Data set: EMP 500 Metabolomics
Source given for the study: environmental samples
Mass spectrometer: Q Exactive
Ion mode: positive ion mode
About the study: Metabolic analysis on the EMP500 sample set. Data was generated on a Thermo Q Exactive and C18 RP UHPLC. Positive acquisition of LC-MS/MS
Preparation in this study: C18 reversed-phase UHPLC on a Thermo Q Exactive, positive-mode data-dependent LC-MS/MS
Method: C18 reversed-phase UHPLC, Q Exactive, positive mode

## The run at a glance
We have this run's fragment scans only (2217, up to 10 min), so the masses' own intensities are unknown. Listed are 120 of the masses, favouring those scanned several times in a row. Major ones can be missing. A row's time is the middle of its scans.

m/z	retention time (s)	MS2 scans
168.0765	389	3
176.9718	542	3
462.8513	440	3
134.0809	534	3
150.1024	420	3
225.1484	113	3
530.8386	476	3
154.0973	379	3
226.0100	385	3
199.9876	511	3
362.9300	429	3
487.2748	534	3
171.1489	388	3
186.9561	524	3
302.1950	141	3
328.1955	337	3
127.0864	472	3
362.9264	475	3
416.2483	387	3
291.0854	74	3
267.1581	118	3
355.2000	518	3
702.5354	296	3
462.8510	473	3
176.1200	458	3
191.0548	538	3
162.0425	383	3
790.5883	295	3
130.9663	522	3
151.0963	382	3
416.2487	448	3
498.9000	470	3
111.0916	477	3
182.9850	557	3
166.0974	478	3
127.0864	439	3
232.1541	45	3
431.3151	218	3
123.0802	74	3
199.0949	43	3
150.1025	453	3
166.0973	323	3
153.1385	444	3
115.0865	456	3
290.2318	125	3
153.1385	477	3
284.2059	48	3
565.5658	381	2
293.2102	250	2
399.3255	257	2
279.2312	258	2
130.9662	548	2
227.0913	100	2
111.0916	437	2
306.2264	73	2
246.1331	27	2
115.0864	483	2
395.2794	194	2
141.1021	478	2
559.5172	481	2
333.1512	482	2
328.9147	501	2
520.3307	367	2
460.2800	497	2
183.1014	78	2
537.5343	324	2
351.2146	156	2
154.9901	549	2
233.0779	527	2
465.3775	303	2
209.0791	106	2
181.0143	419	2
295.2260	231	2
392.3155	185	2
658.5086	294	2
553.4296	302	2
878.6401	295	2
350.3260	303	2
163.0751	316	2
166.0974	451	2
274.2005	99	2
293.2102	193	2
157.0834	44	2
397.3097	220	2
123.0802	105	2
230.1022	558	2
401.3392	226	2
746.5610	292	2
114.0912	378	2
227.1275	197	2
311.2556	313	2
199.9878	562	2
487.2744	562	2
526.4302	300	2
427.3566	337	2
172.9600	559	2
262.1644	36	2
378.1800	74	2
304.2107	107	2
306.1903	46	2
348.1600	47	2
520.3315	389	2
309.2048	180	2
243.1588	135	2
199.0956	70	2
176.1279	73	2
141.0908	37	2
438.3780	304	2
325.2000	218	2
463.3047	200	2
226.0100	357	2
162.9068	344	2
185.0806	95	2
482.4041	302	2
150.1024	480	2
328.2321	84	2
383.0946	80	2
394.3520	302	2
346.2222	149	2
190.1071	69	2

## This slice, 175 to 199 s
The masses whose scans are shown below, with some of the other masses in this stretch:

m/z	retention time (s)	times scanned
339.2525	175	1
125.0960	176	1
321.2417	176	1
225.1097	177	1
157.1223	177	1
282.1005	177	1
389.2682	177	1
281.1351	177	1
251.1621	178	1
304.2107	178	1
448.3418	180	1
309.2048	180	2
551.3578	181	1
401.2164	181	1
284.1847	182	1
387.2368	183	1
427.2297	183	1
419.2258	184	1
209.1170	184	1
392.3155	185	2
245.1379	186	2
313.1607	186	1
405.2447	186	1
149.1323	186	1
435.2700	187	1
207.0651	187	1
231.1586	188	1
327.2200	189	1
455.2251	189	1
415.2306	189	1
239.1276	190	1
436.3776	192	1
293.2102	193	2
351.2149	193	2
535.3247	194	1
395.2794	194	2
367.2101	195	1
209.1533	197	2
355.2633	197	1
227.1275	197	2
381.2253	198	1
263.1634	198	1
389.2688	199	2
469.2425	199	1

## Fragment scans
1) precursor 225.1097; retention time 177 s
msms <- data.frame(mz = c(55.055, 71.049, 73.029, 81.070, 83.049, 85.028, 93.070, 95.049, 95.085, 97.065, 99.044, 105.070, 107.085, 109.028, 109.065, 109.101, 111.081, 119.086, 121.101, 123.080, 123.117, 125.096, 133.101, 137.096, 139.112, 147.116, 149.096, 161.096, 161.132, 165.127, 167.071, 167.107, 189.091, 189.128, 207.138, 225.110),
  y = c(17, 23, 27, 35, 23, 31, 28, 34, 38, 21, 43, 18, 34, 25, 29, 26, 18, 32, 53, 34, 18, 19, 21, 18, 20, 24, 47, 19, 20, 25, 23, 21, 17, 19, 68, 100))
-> Fragments: 149.096 C10H13O+, 123.080 C8H11O+, 121.101 C9H13+, 99.044 C5H7O2+, 95.085 C7H11+, 81.070 C6H9+. Ion C10H18NaO4+, likely [M+Na]+ of C10H18O4; structure open.

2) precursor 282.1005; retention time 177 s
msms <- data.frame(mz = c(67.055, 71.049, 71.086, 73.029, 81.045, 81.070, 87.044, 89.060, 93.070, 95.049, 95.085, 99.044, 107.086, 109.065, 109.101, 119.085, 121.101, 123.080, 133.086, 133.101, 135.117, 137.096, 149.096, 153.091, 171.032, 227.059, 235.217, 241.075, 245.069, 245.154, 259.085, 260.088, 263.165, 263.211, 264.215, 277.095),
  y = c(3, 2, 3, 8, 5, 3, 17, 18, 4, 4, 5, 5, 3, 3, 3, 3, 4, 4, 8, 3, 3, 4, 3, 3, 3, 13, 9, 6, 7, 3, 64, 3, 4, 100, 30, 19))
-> Fragments with one fitting formula: 89.060 C4H9O2+, 87.044 C4H7O2+, 73.029 C3H5O2+. Commonly read as 89.060 (polyethylene glycol unit), though other structures fit.

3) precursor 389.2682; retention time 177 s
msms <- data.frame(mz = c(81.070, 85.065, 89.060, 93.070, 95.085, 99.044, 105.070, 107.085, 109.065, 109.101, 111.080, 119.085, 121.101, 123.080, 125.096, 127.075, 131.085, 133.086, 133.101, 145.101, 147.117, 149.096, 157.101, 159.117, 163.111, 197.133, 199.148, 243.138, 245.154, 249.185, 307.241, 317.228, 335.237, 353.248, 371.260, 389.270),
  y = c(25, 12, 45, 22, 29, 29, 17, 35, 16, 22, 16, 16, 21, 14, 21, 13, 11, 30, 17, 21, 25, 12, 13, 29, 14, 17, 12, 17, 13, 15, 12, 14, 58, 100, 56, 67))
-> Fragment formulas: 371.260 C24H35O3+, 353.248 C24H33O2+, 335.237 C24H31O+, 159.117 C12H15+, 107.085 C8H11+, 95.085 C7H11+. Level 3: related to the [M+H]+ ion of Alfaxalone, CC(=O)C1CCC2C3CCC4CC(O)CCC4(C)C3C(=O)CC12C, with +C3H4O (+56.0262 Da). (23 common, 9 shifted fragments) That gives C24H36O4 ([M+H]+). Treat the relationship as a lead only.

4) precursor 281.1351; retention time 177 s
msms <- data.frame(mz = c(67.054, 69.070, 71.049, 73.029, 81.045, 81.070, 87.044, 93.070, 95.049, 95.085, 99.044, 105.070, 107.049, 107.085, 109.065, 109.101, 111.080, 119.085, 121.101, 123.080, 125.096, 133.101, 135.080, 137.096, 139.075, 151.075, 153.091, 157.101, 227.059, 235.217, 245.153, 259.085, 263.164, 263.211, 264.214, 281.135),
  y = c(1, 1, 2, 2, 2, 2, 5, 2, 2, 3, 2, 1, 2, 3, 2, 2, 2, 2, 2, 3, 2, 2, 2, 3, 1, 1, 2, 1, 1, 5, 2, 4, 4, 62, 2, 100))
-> Ion formula probably C13H22NaO5+. This scan alone may not settle the call.

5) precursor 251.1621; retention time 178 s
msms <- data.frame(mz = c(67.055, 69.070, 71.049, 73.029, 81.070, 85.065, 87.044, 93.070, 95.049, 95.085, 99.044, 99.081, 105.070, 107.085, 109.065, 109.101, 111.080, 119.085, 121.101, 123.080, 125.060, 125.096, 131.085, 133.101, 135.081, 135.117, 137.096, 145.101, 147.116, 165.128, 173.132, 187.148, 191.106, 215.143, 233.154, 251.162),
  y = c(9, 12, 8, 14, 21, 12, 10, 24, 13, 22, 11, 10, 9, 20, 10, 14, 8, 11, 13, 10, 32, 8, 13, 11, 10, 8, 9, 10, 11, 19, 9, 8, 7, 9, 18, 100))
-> Assigned product ions: 233.154 C15H21O2+, 109.101 C8H13+, 107.085 C8H11+, 95.085 C7H11+, 93.070 C7H9+, 81.070 C6H9+. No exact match. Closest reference: FA 18:3;O2 ([M+H-H2O]+ 293.2111), shifted by -42.0470 (-C3H6). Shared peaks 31, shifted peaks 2. Ion formula C15H23O3+. The formula is firmer than the structure.

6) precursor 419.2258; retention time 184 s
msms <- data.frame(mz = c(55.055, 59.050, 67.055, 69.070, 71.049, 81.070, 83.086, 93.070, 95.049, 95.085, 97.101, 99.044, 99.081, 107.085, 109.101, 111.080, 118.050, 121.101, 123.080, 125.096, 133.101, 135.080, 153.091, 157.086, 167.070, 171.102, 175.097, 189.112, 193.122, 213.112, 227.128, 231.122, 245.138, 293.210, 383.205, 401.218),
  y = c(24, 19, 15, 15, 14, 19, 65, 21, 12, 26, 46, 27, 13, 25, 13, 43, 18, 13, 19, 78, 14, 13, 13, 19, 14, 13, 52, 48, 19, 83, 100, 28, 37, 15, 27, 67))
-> Neutral losses: 2 H2O to 383.205. Fragments: 227.128 C12H19O4+, 213.112 C11H17O4+. Ion formula probably C20H35O9+.

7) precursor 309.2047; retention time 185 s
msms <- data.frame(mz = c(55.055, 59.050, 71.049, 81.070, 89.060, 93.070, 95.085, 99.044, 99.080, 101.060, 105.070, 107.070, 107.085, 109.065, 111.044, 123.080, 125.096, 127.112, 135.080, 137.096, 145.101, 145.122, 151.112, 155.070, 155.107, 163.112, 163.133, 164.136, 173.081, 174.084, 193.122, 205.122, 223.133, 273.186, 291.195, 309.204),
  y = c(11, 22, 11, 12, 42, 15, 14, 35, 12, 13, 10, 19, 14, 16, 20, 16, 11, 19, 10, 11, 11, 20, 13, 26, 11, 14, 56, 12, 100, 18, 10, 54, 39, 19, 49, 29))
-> Neutral losses: H2O to 291.195. Ion formula probably C18H29O4+. This scan alone may not settle the call.

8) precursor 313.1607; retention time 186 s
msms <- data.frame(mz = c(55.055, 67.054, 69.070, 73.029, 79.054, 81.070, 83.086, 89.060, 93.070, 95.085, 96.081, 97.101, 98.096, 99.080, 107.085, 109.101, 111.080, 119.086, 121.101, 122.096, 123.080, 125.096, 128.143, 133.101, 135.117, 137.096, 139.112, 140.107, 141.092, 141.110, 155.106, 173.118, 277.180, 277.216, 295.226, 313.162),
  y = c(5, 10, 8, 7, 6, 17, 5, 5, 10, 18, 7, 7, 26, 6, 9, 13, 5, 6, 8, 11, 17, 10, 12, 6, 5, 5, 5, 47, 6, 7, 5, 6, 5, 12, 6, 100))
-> Ion C14H26NaO6+, likely [M+Na]+ of C14H26O6; structure open. This ion alone may not settle the call.

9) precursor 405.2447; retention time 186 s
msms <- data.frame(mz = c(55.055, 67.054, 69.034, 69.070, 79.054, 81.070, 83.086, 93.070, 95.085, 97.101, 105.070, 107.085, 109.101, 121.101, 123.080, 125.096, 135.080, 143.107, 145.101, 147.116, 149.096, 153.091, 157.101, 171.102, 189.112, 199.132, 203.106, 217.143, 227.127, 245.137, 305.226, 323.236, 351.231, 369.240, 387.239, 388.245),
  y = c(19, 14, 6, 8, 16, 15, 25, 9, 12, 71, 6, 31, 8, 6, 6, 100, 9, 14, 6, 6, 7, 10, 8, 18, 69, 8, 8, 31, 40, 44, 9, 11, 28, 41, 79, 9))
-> Assigned product ions: 387.239 C20H35O7+, 125.096 C8H13O+, 97.101 C7H13+. Ion formula probably C20H37O8+.

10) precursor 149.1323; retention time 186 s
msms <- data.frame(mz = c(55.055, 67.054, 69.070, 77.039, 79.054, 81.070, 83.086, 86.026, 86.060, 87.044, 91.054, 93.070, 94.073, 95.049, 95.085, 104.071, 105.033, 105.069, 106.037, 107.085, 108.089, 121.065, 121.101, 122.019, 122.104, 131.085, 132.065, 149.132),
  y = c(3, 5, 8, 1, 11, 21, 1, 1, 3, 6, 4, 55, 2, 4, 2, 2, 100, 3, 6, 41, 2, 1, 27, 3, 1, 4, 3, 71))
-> Neutral losses: C2H4 to 121.101, C3H6 to 107.085, C4H8 to 93.070, C5H8 to 81.070. Assigned ions: 121.101 C9H13+, 107.085 C8H11+, 93.070 C7H9+. The ion is C11H17+.

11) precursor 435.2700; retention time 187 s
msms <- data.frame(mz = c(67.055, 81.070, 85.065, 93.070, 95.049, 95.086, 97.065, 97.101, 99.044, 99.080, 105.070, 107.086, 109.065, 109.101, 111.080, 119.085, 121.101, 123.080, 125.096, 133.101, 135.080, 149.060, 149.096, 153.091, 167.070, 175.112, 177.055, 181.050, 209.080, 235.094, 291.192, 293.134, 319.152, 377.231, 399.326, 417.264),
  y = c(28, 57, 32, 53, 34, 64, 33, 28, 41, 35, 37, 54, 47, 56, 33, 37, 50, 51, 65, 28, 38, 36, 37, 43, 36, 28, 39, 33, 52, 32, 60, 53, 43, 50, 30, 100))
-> Fragments with one fitting formula: 109.101 C8H13+, 107.086 C8H11+, 95.086 C7H11+, 93.070 C7H9+, 81.070 C6H9+.

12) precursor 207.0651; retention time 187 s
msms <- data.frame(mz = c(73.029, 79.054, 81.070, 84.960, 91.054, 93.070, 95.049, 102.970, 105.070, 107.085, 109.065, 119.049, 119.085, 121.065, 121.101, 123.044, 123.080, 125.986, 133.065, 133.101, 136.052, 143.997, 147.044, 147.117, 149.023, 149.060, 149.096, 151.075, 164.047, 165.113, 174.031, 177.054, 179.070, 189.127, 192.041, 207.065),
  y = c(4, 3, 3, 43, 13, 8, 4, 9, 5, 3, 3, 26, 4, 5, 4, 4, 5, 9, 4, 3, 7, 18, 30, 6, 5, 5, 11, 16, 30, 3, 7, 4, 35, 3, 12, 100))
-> Neutral losses: CO to 179.070, C2H4O2 to 147.044, C3H2O3 to 121.065. Ion C11H11O4+, likely [M+H]+ of C11H10O4; structure open.

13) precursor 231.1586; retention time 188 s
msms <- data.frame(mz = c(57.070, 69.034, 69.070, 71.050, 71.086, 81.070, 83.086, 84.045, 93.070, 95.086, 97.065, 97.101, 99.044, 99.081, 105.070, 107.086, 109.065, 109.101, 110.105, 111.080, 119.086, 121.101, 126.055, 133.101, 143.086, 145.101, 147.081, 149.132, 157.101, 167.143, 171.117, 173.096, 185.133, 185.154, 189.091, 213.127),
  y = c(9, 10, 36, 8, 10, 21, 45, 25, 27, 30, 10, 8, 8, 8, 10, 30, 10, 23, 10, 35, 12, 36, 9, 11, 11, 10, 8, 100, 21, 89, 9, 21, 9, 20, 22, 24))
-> Ion C12H23O4+, likely [M+H]+ of C12H22O4; structure open.
Chance of each structure for C12H22O4 [M+H]+: Dodecanedioic acid, O=C(O)CCCCCCCCCCC(=O)O, p=38%; something else, p=62%

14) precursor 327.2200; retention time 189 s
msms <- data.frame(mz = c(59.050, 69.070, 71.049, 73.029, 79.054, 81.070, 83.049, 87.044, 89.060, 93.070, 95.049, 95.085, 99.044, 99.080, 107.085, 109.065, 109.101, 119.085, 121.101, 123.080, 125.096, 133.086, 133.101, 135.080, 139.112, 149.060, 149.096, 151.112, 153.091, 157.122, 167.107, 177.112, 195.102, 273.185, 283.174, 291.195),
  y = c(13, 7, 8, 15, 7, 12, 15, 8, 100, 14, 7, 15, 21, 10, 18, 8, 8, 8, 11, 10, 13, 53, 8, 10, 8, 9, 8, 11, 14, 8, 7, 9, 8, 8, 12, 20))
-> Fragments with one fitting formula: 107.085 C8H11+, 95.085 C7H11+, 89.060 C4H9O2+, 83.049 C5H7O+, 73.029 C3H5O2+. Commonly read as 89.060 (polyethylene glycol unit), though other structures fit.

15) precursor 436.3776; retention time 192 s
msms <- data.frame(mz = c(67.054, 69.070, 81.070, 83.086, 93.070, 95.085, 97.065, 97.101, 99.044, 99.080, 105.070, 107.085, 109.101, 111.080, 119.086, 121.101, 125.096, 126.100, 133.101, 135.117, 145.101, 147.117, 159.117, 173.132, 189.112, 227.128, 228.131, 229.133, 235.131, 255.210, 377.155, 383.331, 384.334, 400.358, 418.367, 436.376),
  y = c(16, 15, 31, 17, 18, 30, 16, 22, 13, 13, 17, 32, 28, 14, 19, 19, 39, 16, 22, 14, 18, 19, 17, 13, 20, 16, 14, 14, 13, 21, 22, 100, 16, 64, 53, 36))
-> Fragments: 418.367 C27H48NO2+, 400.358 C27H46NO+, 383.331 C27H43O+, 125.096 C8H13O+, 107.085 C8H11+, 81.070 C6H9+. The ion is C27H50NO3+. Class: Steroids and steroid derivatives.

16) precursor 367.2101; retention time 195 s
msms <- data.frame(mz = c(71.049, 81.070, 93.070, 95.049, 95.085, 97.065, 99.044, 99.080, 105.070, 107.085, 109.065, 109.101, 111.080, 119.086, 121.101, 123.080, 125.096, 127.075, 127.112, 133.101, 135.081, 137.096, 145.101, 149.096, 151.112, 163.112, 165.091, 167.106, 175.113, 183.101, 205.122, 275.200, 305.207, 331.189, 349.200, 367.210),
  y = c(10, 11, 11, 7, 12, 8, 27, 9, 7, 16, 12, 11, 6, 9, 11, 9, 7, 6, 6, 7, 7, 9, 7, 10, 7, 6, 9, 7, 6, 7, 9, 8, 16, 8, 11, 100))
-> The ion is C18H32NaO6+. This ion alone may not settle the call.

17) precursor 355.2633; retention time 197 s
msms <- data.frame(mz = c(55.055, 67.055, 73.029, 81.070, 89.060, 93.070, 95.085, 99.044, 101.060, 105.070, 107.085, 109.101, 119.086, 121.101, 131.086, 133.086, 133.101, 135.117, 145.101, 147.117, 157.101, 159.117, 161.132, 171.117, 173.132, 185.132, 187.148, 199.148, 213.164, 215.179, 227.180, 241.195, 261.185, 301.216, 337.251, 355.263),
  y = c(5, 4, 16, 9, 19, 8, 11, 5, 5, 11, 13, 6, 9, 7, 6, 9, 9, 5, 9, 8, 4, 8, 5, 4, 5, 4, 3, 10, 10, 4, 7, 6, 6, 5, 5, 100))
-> Fragment formulas: 213.164 C16H21+, 199.148 C15H19+, 107.085 C8H11+, 105.070 C8H9+, 95.085 C7H11+, 73.029 C3H5O2+. The ion is C24H35O2+.

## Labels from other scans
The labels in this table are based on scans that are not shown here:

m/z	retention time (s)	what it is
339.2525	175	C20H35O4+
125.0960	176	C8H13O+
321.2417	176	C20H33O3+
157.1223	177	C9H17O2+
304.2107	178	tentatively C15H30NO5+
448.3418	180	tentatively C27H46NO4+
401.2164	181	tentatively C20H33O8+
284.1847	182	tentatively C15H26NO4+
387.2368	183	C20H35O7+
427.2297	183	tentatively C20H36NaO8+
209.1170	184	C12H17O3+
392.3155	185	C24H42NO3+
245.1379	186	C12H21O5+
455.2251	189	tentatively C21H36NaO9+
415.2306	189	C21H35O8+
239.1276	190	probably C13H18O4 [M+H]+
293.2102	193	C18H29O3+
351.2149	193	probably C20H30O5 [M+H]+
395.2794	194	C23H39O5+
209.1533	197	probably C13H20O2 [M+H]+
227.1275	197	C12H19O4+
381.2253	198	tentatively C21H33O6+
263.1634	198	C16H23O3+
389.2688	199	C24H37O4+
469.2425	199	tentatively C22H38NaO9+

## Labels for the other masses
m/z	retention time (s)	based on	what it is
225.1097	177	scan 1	probably C10H18O4 [M+Na]+
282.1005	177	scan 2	no label
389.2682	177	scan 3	probably C24H36O4 [M+H]+
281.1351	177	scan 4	tentatively C13H22NaO5+
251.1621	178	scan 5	C15H23O3+
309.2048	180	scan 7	tentatively C18H29O4+
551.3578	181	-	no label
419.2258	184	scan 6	tentatively C20H35O9+
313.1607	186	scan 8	probably C14H26O6 [M+Na]+
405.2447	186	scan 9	tentatively C20H37O8+
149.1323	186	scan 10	C11H17+
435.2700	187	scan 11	no label
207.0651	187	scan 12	probably C11H10O4 [M+H]+
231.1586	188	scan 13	probably C12H22O4 [M+H]+
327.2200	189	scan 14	no label
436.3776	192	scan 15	C27H50NO3+
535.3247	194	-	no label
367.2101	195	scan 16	probably C18H32NaO6+
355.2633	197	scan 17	C24H35O2+